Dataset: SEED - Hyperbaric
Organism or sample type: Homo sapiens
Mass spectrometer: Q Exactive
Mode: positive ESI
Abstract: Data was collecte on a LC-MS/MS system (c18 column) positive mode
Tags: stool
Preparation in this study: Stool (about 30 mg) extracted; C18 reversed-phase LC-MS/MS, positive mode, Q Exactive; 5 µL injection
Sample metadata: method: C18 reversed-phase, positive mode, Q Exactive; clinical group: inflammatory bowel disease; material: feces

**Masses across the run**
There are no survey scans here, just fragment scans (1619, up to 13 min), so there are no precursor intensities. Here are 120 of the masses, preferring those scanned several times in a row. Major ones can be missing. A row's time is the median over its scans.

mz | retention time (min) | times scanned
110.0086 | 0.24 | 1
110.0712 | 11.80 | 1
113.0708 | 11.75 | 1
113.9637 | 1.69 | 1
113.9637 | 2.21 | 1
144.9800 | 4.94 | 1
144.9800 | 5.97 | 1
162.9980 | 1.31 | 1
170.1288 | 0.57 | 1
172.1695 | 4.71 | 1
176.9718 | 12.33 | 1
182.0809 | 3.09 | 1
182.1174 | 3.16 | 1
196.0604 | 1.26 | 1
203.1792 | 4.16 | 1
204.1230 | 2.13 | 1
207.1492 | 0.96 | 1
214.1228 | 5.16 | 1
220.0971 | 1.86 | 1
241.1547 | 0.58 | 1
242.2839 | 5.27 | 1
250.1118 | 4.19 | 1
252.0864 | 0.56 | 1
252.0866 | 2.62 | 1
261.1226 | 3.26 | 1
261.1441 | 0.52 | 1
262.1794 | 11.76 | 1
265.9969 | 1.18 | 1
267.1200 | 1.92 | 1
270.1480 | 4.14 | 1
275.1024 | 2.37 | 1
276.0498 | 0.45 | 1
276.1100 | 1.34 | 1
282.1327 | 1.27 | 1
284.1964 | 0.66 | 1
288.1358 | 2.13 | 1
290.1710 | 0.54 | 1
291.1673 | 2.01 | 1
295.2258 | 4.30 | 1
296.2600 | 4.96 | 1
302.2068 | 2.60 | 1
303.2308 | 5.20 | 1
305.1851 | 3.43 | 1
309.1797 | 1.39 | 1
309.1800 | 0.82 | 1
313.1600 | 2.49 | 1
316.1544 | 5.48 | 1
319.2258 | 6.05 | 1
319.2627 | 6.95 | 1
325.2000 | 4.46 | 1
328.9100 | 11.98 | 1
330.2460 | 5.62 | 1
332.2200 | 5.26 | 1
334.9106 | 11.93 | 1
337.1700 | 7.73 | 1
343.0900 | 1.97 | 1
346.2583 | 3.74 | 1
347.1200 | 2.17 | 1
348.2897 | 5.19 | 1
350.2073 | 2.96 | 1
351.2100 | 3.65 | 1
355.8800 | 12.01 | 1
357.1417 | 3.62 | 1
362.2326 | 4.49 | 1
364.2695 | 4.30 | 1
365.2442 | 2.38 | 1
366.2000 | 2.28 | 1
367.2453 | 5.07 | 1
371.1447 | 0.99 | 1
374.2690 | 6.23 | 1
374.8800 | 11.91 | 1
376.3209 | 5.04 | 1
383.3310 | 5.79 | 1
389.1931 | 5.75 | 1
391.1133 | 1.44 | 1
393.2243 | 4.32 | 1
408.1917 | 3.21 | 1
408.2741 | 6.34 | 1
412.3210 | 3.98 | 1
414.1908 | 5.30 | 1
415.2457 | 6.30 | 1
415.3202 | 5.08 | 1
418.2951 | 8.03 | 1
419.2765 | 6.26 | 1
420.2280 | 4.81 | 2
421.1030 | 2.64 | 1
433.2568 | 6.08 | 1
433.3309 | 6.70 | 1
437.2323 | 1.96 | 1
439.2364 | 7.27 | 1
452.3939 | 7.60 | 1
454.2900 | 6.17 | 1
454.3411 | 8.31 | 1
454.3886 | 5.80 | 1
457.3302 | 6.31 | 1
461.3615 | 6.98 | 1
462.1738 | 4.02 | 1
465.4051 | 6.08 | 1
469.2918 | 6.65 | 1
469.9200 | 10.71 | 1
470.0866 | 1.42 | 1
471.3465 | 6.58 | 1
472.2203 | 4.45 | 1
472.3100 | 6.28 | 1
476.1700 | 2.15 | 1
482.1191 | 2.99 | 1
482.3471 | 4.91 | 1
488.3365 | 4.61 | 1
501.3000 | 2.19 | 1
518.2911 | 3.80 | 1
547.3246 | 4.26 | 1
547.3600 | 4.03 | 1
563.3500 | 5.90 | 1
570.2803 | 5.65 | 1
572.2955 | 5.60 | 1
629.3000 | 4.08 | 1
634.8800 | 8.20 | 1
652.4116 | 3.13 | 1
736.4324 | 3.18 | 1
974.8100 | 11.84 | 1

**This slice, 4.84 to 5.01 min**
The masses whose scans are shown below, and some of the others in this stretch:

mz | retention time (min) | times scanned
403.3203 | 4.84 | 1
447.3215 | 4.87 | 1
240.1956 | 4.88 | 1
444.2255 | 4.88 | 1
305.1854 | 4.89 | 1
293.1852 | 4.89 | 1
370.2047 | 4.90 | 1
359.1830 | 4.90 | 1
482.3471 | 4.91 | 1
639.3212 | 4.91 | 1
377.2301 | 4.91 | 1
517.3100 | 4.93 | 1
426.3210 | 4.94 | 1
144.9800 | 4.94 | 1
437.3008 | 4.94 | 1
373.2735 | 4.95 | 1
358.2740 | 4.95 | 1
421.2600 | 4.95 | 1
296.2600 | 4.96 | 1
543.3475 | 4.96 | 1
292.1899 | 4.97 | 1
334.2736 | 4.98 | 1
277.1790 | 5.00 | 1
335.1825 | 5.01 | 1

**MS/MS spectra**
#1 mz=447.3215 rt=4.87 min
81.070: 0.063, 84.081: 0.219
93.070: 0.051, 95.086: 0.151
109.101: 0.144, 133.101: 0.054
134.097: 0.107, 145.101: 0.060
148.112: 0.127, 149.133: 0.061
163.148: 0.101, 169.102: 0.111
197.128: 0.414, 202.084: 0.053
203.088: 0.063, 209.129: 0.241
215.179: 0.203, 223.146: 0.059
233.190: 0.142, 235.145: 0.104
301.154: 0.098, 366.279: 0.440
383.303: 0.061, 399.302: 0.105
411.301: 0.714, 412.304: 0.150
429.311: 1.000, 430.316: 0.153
Best ion formula, uncertain: C26H43N2O4+.
Fragment ions:
  81.070 C6H9+
  84.081 C5H10N+
  93.070 C7H9+
  95.086 C7H11+
  109.101 C8H13+
  133.101 C10H13+
  134.097 C9H12N+
  145.101 C11H13+
  148.112 C10H14N+
  149.133 C11H17+
  163.148 C12H19+
  169.102 C13H13+
  197.128 C10H17N2O2+
  209.129 C11H17N2O2+
  215.179 C16H23+
  233.190 C16H25O+
  366.279 C25H36NO+
  399.302 C25H39N2O2+ (loss of CH4O2)
  411.301 C26H39N2O2+ (loss of 2 H2O)
  429.311 C26H41N2O3+ (loss of H2O)

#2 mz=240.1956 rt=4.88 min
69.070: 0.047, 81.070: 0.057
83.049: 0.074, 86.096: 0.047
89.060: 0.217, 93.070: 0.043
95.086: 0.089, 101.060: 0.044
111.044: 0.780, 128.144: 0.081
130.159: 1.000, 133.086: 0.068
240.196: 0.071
C14H26NO2+; most likely C14H25NO2 as [M+H]+. No structure assigned.
Candidates for C14H25NO2 [M+H]+, with the chance of each:
  [5-[(octylamino)methyl]furan-2-yl]methanol, CCCCCCCCNCc1ccc(CO)o1: 45%
  [5-[(dibutylamino)methyl]furan-2-yl]methanol, CCCCN(CCCC)Cc1ccc(CO)o1: 24%
  [5-[[bis(2-methylpropyl)amino]methyl]furan-2-yl]methanol, CC(C)CN(Cc1ccc(CO)o1)CC(C)C: 4%
  something else: 27%
Fragment ions:
  69.070 C5H9+
  81.070 C6H9+
  83.049 C5H7O+
  86.096 C5H12N+
  93.070 C7H9+
  95.086 C7H11+
  101.060 C5H9O2+
  111.044 C6H7O2+
  128.144 C8H18N+
  130.159 C8H20N+
  240.196 C14H26NO2+ (precursor)

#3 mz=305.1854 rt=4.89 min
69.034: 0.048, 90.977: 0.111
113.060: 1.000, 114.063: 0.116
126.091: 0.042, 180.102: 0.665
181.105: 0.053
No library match. Tentative formulas, best first: C17H25N2O3+, score 0.70. If right, neutral C17H24N2O3, [M+H]+. If C17H25N2O3+: peaks explained: 180.102 C10H14NO2+, 126.091 C7H12NO+, 113.060 C6H9O2+, 69.034 C4H5O+.

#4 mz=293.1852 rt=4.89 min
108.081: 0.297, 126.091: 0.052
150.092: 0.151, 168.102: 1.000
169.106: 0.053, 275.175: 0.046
Composition C16H25N2O3+; not identified further.
Fragment ions:
  108.081 C7H10N+
  126.091 C7H12NO+
  150.092 C9H12NO+
  168.102 C9H14NO2+
  275.175 C16H23N2O2+ (loss of H2O)

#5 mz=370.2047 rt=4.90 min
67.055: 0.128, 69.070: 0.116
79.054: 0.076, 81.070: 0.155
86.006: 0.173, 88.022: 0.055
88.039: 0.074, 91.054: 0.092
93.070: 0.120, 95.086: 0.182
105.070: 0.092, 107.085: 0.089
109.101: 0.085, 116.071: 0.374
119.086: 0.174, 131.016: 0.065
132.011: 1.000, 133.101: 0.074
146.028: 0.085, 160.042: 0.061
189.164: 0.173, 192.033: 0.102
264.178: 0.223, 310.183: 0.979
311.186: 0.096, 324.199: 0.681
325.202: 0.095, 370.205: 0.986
C19H32NO4S+; most likely C19H31NO4S as [M+H]+. No structure assigned. Class: Carboxylic acids and derivatives.
Fragment ions:
  67.055 C5H7+
  69.070 C5H9+
  79.054 C6H7+
  81.070 C6H9+
  86.006 C3H4NS+
  88.022 C3H6NS+
  88.039 C3H6NO2+
  91.054 C7H7+
  93.070 C7H9+
  95.086 C7H11+
  105.070 C8H9+
  107.085 C8H11+
  109.101 C8H13+
  116.071 C5H10NO2+
  119.086 C9H11+
  131.016 C5H7O2S+
  132.011 C4H6NO2S+
  133.101 C10H13+
  146.028 C5H8NO2S+
  160.042 C6H10NO2S+
  189.164 C14H21+
  192.033 C6H10NO4S+
  264.178 C16H26NS+
  310.183 C17H28NO2S+ (loss of C2H4O2)
  324.199 C18H30NO2S+ (loss of CH2O2)
  370.205 C19H32NO4S+ (precursor)

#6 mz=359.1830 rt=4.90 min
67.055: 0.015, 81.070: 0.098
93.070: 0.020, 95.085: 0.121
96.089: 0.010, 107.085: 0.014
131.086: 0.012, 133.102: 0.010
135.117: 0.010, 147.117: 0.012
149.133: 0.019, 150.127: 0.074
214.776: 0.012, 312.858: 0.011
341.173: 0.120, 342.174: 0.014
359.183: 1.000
Best ion formula, uncertain: C19H28NaO5+.
Fragment ions:
  67.055 C5H7+
  81.070 C6H9+
  93.070 C7H9+
  95.085 C7H11+
  107.085 C8H11+
  131.086 C10H11+
  133.102 C10H13+
  135.117 C10H15+
  147.117 C11H15+
  149.133 C11H17+
  341.173 C19H26NaO4+ (loss of H2O)
  359.183 C19H28NaO5+ (precursor)

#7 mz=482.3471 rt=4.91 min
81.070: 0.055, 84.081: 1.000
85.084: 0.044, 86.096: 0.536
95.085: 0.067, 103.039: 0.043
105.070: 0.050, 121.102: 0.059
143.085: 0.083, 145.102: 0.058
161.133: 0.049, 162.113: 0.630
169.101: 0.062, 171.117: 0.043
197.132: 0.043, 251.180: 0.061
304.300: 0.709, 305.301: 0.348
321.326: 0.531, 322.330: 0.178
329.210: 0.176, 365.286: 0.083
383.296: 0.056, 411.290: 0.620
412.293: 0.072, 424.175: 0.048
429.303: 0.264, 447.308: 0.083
Composition C27H48NO6+; not identified further. A better scan would help confirm this.
Fragment ions:
  81.070 C6H9+
  95.085 C7H11+
  103.039 C4H7O3+
  105.070 C8H9+
  121.102 C9H13+
  143.085 C11H11+
  145.102 C11H13+
  161.133 C12H17+
  162.113 C7H16NO3+
  169.101 C13H13+
  171.117 C13H15+
  197.132 C15H17+
  251.180 C19H23+
  304.300 C21H38N+
  383.296 C26H39O2+
  411.290 C27H39O3+

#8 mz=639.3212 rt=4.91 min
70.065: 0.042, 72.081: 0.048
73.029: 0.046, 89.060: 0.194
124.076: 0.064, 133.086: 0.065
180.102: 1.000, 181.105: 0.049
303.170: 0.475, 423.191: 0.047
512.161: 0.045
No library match. No confident formula. Small ions: 133.086 C6H13O3+, 124.076 C7H10NO+, 89.060 C4H9O2+. Often a marker: 89.060 (polyethylene glycol unit); isomers are possible.

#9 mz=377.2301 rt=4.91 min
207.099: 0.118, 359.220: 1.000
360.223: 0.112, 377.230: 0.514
C20H34NaO5+; most likely C20H34O5 as [M+Na]+. No structure assigned.
Fragment ions:
  207.099 C10H16NaO3+
  359.220 C20H32NaO4+ (loss of H2O)
  377.230 C20H34NaO5+ (precursor)

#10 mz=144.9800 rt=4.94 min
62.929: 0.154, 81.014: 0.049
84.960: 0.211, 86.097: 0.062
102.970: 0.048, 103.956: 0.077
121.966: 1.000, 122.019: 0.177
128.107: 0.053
Reads as inorganic or metal-containing ion.

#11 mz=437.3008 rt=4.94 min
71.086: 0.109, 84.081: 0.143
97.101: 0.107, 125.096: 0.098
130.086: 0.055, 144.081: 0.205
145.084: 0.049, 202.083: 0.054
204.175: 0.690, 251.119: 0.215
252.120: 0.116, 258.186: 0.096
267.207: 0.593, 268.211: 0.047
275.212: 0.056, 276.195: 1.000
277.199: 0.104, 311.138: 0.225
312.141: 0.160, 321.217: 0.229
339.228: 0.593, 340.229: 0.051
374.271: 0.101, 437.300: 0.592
Best ion formula, uncertain: C24H41N2O5+.
Fragment ions:
  71.086 C5H11+
  84.081 C5H10N+
  97.101 C7H13+
  125.096 C8H13O+
  130.086 C6H12NO2+
  144.081 C10H10N+
  204.175 C14H22N+
  258.186 C17H24NO+
  267.207 C15H27N2O2+
  275.212 C17H27N2O+
  276.195 C17H26NO2+
  321.217 C18H29N2O3+
  339.228 C18H31N2O4+ (loss of C6H10O)
  437.300 C24H41N2O5+ (precursor)

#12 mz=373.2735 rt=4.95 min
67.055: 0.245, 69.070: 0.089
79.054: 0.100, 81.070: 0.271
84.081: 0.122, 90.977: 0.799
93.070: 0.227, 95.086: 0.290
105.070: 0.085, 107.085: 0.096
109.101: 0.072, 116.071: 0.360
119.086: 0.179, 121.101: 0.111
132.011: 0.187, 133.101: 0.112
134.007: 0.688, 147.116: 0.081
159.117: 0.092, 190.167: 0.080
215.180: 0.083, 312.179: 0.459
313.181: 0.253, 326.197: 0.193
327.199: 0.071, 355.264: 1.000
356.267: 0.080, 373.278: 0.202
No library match. No confident formula. Neutral losses: H2O to 355.264. Small ions: 159.117 C12H15+, 147.116 C11H15+, 133.101 C10H13+, 121.101 C9H13+, 119.086 C9H11+, 116.071 C5H10NO2+, 109.101 C8H13+, 107.085 C8H11+, 105.070 C8H9+, 95.086 C7H11+, 93.070 C7H9+, 84.081 C5H10N+, 81.070 C6H9+, 79.054 C6H7+, 69.070 C5H9+, 67.055 C5H7+.

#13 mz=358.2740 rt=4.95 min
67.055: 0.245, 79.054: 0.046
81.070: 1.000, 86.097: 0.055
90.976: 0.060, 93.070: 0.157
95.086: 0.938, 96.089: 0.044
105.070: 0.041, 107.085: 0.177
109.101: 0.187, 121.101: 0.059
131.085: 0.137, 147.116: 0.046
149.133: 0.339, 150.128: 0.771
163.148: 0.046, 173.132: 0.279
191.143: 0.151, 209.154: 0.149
Best ion formula, uncertain: C23H36NO2+.
Fragment ions:
  67.055 C5H7+
  79.054 C6H7+
  81.070 C6H9+
  86.097 C5H12N+
  93.070 C7H9+
  95.086 C7H11+
  105.070 C8H9+
  107.085 C8H11+
  109.101 C8H13+
  121.101 C9H13+
  131.085 C10H11+
  147.116 C11H15+
  149.133 C11H17+
  150.128 C10H16N+
  163.148 C12H19+
  173.132 C13H17+
  191.143 C13H19O+
  209.154 C13H21O2+

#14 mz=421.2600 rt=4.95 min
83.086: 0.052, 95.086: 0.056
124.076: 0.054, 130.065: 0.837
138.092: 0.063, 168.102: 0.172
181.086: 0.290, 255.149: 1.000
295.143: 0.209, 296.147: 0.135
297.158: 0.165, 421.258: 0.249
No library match. Tentative formulas, best first: C25H33N4O2+, score 0.32. Small ions: 138.092 C8H12NO+, 130.065 C9H8N+, 124.076 C7H10NO+, 95.086 C7H11+, 83.086 C6H11+. Often a marker: 130.065 (indole methylene); isomers are possible.

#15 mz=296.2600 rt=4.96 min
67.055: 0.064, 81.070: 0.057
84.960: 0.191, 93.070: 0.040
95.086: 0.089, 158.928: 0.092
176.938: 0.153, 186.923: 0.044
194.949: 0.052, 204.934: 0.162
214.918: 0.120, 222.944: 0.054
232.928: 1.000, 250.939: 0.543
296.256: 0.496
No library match. No confident formula. Small ions: 95.086 C7H11+, 81.070 C6H9+, 67.055 C5H7+.

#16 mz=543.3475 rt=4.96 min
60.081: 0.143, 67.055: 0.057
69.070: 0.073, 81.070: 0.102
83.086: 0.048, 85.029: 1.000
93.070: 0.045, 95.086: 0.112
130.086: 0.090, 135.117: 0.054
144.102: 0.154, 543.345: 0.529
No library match. Tentative formulas, best first: C28H51N2O6S+, score 0.19. Small ions: 135.117 C10H15+, 130.086 C6H12NO2+, 95.086 C7H11+, 85.029 C4H5O2+, 81.070 C6H9+, 69.070 C5H9+, 67.055 C5H7+, 60.081 C3H10N+. Often a marker: 85.029 (the acylcarnitine marker); isomers are possible.

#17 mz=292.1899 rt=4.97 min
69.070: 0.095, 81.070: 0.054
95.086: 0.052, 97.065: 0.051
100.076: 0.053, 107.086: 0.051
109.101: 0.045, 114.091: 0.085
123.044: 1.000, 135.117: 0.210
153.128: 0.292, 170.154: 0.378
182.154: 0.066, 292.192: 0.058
[M+H]+ of C17H25NO3; best candidate, uncertain: N-[(3,4-dihydroxyphenyl)methyl]-8-methylnon-6-enamide, CC(C)C=CCCCCC(=O)NCc1ccc(O)c(O)c1.
Candidates for C17H25NO3 [M+H]+, with the chance of each:
  N-[(3,4-dihydroxyphenyl)methyl]-8-methylnon-6-enamide, CC(C)C=CCCCCC(=O)NCc1ccc(O)c(O)c1: 61%
  something else: 39%
Fragment ions:
  69.070 C5H9+
  81.070 C6H9+
  95.086 C7H11+
  97.065 C6H9O+
  100.076 C5H10NO+
  107.086 C8H11+
  109.101 C8H13+
  114.091 C6H12NO+
  123.044 C7H7O2+
  135.117 C10H15+
  153.128 C10H17O+
  170.154 C10H20NO+
  182.154 C11H20NO+
  292.192 C17H26NO3+ (precursor)

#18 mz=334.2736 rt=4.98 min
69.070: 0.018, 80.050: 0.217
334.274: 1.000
Likely 16-pyridin-1-ium-1-ylhexadecanoic acid, O=C(O)CCCCCCCCCCCCCCC[n+]1ccccc1 or a close isomer (C21H36NO2, [M]+).
Fragment ions:
  69.070 C5H9+
  80.050 C5H6N+
  334.274 C21H36NO2+ (precursor)

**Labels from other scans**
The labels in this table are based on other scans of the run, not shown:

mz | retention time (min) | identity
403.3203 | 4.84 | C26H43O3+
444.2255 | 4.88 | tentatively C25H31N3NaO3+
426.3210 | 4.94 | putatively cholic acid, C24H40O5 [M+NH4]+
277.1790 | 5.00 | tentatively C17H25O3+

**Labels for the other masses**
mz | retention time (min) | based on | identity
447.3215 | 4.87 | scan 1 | tentatively C26H43N2O4+
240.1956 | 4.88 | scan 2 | probably C14H25NO2 [M+H]+
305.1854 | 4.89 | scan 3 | unknown
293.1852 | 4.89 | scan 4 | C16H25N2O3+
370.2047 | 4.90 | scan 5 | probably C19H31NO4S [M+H]+
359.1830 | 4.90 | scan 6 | tentatively C19H28NaO5+
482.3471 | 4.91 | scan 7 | probably C27H48NO6+
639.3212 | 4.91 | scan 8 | unknown
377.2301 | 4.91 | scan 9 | probably C20H34O5 [M+Na]+
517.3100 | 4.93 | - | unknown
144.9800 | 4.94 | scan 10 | probably an inorganic or metal-containing ion
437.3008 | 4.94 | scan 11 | tentatively C24H41N2O5+
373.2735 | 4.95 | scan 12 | unknown
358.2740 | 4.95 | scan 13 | tentatively C23H36NO2+
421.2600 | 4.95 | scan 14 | unknown
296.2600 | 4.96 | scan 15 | unknown
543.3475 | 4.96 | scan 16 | unknown
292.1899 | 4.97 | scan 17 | tentatively N-[(3,4-dihydroxyphenyl)methyl]-8-methylnon-6-enamide, C17H25NO3 [M+H]+
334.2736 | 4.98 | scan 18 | likely 16-pyridin-1-ium-1-ylhexadecanoic acid or an isomer, C21H36NO2 [M]+
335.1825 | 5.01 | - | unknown